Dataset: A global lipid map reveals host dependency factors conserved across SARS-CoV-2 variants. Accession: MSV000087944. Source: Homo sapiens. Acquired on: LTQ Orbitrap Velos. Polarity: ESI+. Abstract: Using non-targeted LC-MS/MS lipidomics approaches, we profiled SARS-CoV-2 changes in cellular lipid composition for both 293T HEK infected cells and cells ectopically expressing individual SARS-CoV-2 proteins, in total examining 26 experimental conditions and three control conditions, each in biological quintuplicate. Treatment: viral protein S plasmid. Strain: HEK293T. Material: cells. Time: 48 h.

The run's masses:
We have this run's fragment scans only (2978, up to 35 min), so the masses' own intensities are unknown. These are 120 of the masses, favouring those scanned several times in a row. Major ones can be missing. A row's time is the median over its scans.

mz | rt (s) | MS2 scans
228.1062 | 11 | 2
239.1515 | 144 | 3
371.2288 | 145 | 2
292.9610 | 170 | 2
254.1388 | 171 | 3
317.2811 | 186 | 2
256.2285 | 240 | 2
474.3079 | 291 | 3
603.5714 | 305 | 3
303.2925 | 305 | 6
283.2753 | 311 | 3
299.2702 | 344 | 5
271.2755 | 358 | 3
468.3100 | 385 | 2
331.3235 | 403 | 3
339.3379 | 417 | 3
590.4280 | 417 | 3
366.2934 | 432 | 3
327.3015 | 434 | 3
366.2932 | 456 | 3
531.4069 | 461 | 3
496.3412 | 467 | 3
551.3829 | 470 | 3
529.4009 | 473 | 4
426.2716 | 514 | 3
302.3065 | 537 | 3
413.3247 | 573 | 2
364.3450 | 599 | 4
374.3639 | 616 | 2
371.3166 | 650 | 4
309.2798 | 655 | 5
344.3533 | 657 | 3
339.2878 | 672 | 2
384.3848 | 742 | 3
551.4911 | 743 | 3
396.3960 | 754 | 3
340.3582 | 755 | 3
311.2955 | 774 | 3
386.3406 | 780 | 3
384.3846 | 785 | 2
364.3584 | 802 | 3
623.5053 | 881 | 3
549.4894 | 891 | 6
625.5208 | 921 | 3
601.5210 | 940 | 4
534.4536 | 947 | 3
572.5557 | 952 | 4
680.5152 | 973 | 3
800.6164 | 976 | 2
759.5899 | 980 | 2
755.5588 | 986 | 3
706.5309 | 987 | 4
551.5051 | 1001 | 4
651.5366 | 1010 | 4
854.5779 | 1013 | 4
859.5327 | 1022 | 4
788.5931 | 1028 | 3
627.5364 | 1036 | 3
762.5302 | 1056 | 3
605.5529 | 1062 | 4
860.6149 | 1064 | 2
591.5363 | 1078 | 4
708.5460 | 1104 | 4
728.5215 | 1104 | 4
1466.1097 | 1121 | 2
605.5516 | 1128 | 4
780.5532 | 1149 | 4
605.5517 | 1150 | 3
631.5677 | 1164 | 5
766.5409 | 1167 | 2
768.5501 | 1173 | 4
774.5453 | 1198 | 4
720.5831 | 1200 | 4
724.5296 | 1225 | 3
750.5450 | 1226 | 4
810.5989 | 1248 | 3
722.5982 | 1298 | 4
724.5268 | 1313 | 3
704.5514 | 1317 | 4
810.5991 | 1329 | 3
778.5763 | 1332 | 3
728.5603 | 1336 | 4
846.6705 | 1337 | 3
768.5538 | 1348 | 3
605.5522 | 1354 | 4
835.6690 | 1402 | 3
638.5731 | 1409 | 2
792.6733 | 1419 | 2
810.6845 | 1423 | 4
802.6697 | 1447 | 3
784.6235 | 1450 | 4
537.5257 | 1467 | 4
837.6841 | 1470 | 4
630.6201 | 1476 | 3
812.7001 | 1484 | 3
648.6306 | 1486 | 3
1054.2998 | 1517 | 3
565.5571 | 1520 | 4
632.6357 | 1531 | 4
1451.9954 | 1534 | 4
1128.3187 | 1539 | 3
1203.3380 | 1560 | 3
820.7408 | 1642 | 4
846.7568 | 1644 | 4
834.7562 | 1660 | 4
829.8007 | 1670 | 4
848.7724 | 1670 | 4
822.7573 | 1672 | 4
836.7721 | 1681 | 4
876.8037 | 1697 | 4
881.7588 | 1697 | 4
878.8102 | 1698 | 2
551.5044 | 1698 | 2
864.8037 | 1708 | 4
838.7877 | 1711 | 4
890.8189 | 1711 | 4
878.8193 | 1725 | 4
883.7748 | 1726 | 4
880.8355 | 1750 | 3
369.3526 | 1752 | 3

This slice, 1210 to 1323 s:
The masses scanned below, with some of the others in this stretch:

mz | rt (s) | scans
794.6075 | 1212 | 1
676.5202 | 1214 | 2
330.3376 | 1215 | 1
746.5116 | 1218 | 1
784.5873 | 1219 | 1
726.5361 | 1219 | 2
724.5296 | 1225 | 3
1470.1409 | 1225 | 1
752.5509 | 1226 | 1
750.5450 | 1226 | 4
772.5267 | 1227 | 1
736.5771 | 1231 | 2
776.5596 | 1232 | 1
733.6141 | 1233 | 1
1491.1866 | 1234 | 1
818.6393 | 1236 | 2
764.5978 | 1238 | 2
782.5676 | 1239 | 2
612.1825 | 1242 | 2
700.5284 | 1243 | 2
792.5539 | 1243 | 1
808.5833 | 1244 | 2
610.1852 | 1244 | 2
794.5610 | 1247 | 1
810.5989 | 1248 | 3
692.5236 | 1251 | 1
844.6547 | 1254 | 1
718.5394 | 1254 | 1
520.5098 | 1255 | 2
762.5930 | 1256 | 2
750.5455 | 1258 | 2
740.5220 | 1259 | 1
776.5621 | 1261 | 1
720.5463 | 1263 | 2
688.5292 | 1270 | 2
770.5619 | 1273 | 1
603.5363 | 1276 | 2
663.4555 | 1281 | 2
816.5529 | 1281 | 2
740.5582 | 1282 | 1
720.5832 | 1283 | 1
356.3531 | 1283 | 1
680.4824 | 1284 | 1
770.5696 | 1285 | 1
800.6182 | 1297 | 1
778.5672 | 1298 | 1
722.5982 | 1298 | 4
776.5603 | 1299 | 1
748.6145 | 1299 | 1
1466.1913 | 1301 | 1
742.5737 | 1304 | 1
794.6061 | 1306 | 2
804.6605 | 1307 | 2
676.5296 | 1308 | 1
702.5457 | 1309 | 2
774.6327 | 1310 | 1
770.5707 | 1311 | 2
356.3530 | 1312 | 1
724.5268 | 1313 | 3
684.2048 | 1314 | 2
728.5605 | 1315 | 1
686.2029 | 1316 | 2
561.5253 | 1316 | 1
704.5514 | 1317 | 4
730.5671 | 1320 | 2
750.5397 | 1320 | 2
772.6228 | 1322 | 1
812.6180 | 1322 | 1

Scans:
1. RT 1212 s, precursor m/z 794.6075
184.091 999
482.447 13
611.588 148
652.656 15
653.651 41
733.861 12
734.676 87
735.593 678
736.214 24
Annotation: Best ion formula, uncertain: C46H85NO7P+. A better scan would help confirm this. Some main peaks are unassigned, so the spectrum may be mixed.

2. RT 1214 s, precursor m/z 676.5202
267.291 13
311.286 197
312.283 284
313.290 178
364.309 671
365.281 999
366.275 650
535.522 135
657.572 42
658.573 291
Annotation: Best ion formula, uncertain: C37H73NO7P+. The selected precursor is its M+2 isotope peak.

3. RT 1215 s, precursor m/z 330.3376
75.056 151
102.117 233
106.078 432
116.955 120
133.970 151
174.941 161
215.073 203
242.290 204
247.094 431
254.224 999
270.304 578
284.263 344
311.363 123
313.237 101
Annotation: Best ion formula, uncertain: C20H44NO2+. Some main peaks are unassigned, so the spectrum may be mixed.

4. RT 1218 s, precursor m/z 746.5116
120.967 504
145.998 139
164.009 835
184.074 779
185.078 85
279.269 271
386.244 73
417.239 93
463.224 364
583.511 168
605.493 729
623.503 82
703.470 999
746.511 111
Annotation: Best ion formula, uncertain: C41H74NNaO7P+. A better scan would help confirm this.
Assigned peaks:
- 145.998: C2H6NNaO3P+
- 164.009: C2H8NNaO4P+
- 279.269: C19H35O+
- 386.244: C18H38NNaO4P+
- 417.239: C19H39NaO6P+
- 463.224: C23H37NaO6P+
- 583.511: C39H67O3+
- 703.470: C39H69NaO7P+
- 746.511: C41H74NNaO7P+ (precursor)

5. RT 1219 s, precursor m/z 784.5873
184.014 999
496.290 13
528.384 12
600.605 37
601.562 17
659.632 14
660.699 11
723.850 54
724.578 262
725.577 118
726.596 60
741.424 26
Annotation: Best ion formula, uncertain: C44H83NO8P+. Class: Glycerophospholipids.
Assigned peaks:
- 724.578: C43H81O6P+•

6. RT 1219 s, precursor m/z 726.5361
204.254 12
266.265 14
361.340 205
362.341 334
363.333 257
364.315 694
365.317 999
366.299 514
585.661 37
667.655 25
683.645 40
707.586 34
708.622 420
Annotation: Best ion formula, uncertain: C41H75NO7P+. The selected precursor is its M+2 isotope peak.

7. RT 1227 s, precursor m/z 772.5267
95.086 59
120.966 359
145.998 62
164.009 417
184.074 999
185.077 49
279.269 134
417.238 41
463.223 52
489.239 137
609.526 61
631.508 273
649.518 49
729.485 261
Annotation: Best ion formula, uncertain: C43H76NNaO7P+. Class: Glycerophospholipids.
Assigned peaks:
- 95.086: C7H11+
- 145.998: C2H6NNaO3P+
- 164.009: C2H8NNaO4P+
- 279.269: C19H35O+
- 417.238: C19H39NaO6P+
- 463.223: C23H37NaO6P+
- 489.239: C25H39NaO6P+
- 631.508: C41H68NaO3+
- 729.485: C41H71NaO7P+

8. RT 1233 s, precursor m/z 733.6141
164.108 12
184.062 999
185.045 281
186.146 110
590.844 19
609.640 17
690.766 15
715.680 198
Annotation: Best ion formula, uncertain: C41H84N2O6P+. The selected precursor is its M+2 isotope peak.

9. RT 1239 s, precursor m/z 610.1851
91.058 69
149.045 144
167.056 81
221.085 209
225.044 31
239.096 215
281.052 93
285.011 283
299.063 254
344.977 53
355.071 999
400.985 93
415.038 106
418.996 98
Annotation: Likely siloxane background ion.

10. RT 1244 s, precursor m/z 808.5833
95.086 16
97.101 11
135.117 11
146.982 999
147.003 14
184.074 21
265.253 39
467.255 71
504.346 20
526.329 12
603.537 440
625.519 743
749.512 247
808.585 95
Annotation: Ion formula C44H84NNaO8P+; adduct and structure open. Class: Glycerophospholipids.
Assigned peaks:
- 146.982: C2H5NaO4P+
- 467.255: C23H41NaO6P+
- 603.537: C39H71O4+
- 749.512: C41H75NaO8P+
- 808.585: C44H84NNaO8P+ (precursor)

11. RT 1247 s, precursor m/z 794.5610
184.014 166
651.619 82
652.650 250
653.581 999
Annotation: Best ion formula, uncertain: C45H79NO8P+. The selected precursor is its M+2 isotope peak.

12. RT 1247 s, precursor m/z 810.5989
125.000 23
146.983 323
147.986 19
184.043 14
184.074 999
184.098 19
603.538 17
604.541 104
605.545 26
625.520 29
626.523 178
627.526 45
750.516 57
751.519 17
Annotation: C46H85NO8P+; most likely C46H84NO8P as [M+H]+. No structure assigned.
Assigned peaks:
- 184.074: C5H15NO4P+

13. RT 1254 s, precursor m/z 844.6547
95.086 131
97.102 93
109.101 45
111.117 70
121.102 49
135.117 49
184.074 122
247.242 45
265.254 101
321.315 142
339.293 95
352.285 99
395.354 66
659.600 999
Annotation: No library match. No confident formula. Low-mass fragments fit 111.117 C8H15+, 97.102 C7H13+, 95.086 C7H11+.

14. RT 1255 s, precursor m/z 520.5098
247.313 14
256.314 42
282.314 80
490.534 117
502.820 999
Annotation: Best ion formula, uncertain: C34H66NO2+. Some main peaks are unassigned, so the spectrum may be mixed.

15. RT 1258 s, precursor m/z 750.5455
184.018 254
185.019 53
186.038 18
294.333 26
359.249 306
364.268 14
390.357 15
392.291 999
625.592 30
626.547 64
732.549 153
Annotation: Best ion formula, uncertain: C43H77NO7P+. A better scan would help confirm this.

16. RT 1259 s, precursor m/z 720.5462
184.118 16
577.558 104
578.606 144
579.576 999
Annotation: Best ion formula, uncertain: C39H77NO8P+. The selected precursor is its M+2 isotope peak.

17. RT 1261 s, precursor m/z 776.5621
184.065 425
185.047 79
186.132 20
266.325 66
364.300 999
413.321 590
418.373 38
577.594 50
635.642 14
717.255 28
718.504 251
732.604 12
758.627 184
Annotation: Probably PE 40:5, C45H80NO8P, as [M+H-H2O]+. A better scan would help confirm this.

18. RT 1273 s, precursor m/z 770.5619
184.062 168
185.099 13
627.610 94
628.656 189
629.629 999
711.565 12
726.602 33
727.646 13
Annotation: Best ion formula, uncertain: C43H79NO8P+. The selected precursor is its M+2 isotope peak.

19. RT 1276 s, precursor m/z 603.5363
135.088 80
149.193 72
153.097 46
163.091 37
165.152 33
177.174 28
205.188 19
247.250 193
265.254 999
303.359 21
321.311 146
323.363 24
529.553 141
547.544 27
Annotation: C39H71O4+; most likely C39H72O5 as [M+H-H2O]+. No structure assigned. A better scan would help confirm this.
Assigned peaks:
- 265.254: C18H33O+

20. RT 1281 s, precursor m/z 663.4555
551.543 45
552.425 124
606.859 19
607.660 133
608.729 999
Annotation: Ion formula C42H64O4P+; adduct and structure open. A better scan would help confirm this. Some main peaks are unassigned, so the spectrum may be mixed.

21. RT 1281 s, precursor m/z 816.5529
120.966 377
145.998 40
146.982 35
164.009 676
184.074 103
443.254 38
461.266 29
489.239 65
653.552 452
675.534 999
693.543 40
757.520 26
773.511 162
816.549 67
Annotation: Ion formula C45H80NNaO8P+; adduct and structure open. Class: Glycerophospholipids.
Assigned peaks:
- 164.009: C2H8NNaO4P+
- 489.239: C25H39NaO6P+
- 773.511: C43H75NaO8P+
- 816.549: C45H80NNaO8P+ (precursor)

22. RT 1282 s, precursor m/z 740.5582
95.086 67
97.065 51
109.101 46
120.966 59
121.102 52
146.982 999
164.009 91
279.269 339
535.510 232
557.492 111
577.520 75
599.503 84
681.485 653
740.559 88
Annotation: C40H80NNaO7P+; most likely C40H80NO7P as [M+Na]+. No structure assigned. Class: Glycerophospholipids.
Assigned peaks:
- 95.086: C7H11+
- 97.065: C6H9O+
- 109.101: C8H13+
- 121.102: C9H13+
- 146.982: C2H5NaO4P+
- 164.009: C2H8NNaO4P+
- 279.269: C19H35O+
- 535.510: C35H67O3+
- 557.492: C35H66NaO3+
- 681.485: C37H71NaO7P+
- 740.559: C40H80NNaO7P+ (precursor)

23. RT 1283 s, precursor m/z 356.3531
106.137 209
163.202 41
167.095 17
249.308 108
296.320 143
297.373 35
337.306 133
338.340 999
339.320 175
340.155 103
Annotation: Ion formula C22H46NO2+; adduct and structure open.

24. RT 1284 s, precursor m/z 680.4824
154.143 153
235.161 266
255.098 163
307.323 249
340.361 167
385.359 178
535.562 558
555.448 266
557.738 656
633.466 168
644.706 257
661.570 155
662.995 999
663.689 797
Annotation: Best ion formula, uncertain: C42H67NO4P+. This ion alone may not settle the call. Some main peaks are unassigned, so the spectrum may be mixed.

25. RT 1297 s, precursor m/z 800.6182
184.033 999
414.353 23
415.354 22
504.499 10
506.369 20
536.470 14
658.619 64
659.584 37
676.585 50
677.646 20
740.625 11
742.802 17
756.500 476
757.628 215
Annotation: Best ion formula, uncertain: C45H87NO8P+.

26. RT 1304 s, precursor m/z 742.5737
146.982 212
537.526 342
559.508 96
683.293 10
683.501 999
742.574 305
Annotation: Best ion formula, uncertain: C40H82NNaO7P+. Class: Glycerophospholipids.
Assigned peaks:
- 146.982: C2H5NaO4P+
- 537.526: C35H69O3+
- 683.501: C37H73NaO7P+
- 742.574: C40H82NNaO7P+ (precursor)

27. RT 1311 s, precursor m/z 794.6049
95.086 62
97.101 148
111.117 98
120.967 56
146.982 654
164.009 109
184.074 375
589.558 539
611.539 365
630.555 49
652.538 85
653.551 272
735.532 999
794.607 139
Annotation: Tentatively the lipid PC O-36:2 (C44H86NO7P, [M+Na]+).
Assigned peaks:
- 95.086: C7H11+
- 97.101: C7H13+
- 111.117: C8H15+
- 146.982: C2H5NaO4P+
- 164.009: C2H8NNaO4P+
- 589.558: C39H73O3+
- 735.532: C41H77NaO7P+
- 794.607: C44H86NNaO7P+ (precursor)

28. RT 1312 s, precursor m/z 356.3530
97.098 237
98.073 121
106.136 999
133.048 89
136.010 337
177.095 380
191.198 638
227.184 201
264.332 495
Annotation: Best ion formula, uncertain: C22H46NO2+.

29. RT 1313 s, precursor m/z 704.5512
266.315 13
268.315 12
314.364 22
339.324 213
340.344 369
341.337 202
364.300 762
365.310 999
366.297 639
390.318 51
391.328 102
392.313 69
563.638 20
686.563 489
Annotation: Best ion formula, uncertain: C39H77NO7P+. The selected precursor is its M+2 isotope peak.

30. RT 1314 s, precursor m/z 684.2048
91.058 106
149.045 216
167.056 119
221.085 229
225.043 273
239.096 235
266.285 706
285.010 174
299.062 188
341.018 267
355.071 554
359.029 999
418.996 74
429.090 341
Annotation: Likely siloxane background ion.

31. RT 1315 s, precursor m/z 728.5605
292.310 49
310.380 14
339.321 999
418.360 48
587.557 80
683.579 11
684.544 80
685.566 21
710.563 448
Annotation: Best ion formula, uncertain: C41H79NO7P+. Some main peaks are unassigned, so the spectrum may be mixed.

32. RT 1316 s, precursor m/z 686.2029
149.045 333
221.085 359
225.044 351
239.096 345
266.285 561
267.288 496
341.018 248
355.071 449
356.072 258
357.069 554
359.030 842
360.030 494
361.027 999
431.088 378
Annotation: Likely siloxane background ion.

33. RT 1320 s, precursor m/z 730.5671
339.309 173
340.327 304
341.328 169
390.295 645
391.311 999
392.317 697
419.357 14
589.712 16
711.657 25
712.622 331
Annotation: Best ion formula, uncertain: C41H79NO7P+. The selected precursor is its M+2 isotope peak.

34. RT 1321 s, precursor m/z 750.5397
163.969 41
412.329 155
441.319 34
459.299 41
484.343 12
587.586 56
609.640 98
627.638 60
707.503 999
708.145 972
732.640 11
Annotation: Best ion formula, uncertain: C41H78NNaO7P+. This ion alone may not settle the call.

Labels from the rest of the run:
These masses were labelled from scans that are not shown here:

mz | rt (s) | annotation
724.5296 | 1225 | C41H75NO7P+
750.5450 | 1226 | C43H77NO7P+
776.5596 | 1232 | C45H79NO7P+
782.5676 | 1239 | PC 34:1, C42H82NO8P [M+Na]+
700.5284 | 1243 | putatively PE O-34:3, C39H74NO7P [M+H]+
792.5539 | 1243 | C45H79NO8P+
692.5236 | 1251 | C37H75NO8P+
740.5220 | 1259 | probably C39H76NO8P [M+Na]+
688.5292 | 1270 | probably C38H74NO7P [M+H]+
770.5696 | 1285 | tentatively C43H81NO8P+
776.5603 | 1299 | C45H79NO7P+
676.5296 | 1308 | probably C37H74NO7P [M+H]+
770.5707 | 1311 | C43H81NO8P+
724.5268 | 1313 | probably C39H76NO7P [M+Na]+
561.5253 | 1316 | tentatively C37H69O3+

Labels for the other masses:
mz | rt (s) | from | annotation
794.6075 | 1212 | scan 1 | tentatively C46H85NO7P+ (the spectrum may be mixed)
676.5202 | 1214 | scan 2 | perhaps an isotope peak of C37H73NO7P+
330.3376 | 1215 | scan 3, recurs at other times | tentatively C20H44NO2+ (the spectrum may be mixed) (perhaps background, or a peak's tail)
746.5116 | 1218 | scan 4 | tentatively C41H74NNaO7P+
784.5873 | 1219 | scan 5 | tentatively C44H83NO8P+
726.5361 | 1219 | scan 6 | perhaps an isotope peak of C41H75NO7P+
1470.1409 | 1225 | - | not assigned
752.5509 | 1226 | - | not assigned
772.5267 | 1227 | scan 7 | tentatively C43H76NNaO7P+
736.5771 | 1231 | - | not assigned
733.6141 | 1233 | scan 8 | perhaps an isotope peak of C41H84N2O6P+
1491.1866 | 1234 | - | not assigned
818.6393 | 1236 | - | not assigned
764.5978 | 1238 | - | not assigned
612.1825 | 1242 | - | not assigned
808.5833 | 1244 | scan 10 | C44H84NNaO8P+
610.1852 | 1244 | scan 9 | probably a siloxane background ion
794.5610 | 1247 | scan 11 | perhaps an isotope peak of C45H79NO8P+
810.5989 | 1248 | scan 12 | probably C46H84NO8P [M+H]+
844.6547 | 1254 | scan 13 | not assigned
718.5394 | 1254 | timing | probably [M+H]+ of the molecule that gives 740.5220 (C39H76NO8P)
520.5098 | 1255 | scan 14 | tentatively C34H66NO2+ (the spectrum may be mixed)
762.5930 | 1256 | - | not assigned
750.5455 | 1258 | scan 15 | tentatively C43H77NO7P+
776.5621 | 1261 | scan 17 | likely PE 40:5, C45H80NO8P [M+H-H2O]+
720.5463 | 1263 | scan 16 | perhaps an isotope peak of C39H77NO8P+
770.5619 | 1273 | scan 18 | perhaps an isotope peak of C43H79NO8P+
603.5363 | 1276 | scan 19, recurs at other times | probably C39H72O5 [M+H-H2O]+ (perhaps background, or a peak's tail)
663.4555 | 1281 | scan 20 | probably C42H64O4P+ (the spectrum may be mixed)
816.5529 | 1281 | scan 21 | C45H80NNaO8P+
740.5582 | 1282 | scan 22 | probably C40H80NO7P [M+Na]+
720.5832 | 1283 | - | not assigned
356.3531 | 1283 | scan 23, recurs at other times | probably C22H46NO2+ (perhaps background, or a peak's tail)
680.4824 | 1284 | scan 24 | tentatively C42H67NO4P+ (the spectrum may be mixed)
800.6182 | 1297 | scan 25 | tentatively C45H87NO8P+
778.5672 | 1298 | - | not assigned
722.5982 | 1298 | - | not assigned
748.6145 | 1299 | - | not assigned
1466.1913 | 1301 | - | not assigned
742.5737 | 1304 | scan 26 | tentatively C40H82NNaO7P+
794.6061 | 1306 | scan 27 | tentatively PC O-36:2, C44H86NO7P [M+Na]+
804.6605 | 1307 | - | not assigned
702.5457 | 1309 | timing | probably [M+H]+ of the molecule that gives 724.5268 (C39H76NO7P)
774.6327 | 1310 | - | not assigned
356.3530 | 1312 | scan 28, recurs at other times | tentatively C22H46NO2+ (perhaps background, or a peak's tail)
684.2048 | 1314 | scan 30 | probably a siloxane background ion
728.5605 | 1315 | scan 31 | tentatively C41H79NO7P+ (the spectrum may be mixed)
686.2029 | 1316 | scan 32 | probably a siloxane background ion
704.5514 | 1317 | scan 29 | perhaps an isotope peak of C39H77NO7P+
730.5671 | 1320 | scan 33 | perhaps an isotope peak of C41H79NO7P+
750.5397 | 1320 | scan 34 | tentatively C41H78NNaO7P+
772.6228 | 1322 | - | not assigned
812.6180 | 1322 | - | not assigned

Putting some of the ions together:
- At 1259 s, 2 masses probably come from one molecule, C39H76NO8P: 740.5220 [M+Na]+ and 718.5394 [M+H]+.
- At 1313 s, 2 masses probably come from one molecule, C39H76NO7P: 724.5268 [M+Na]+ and 702.5457 [M+H]+.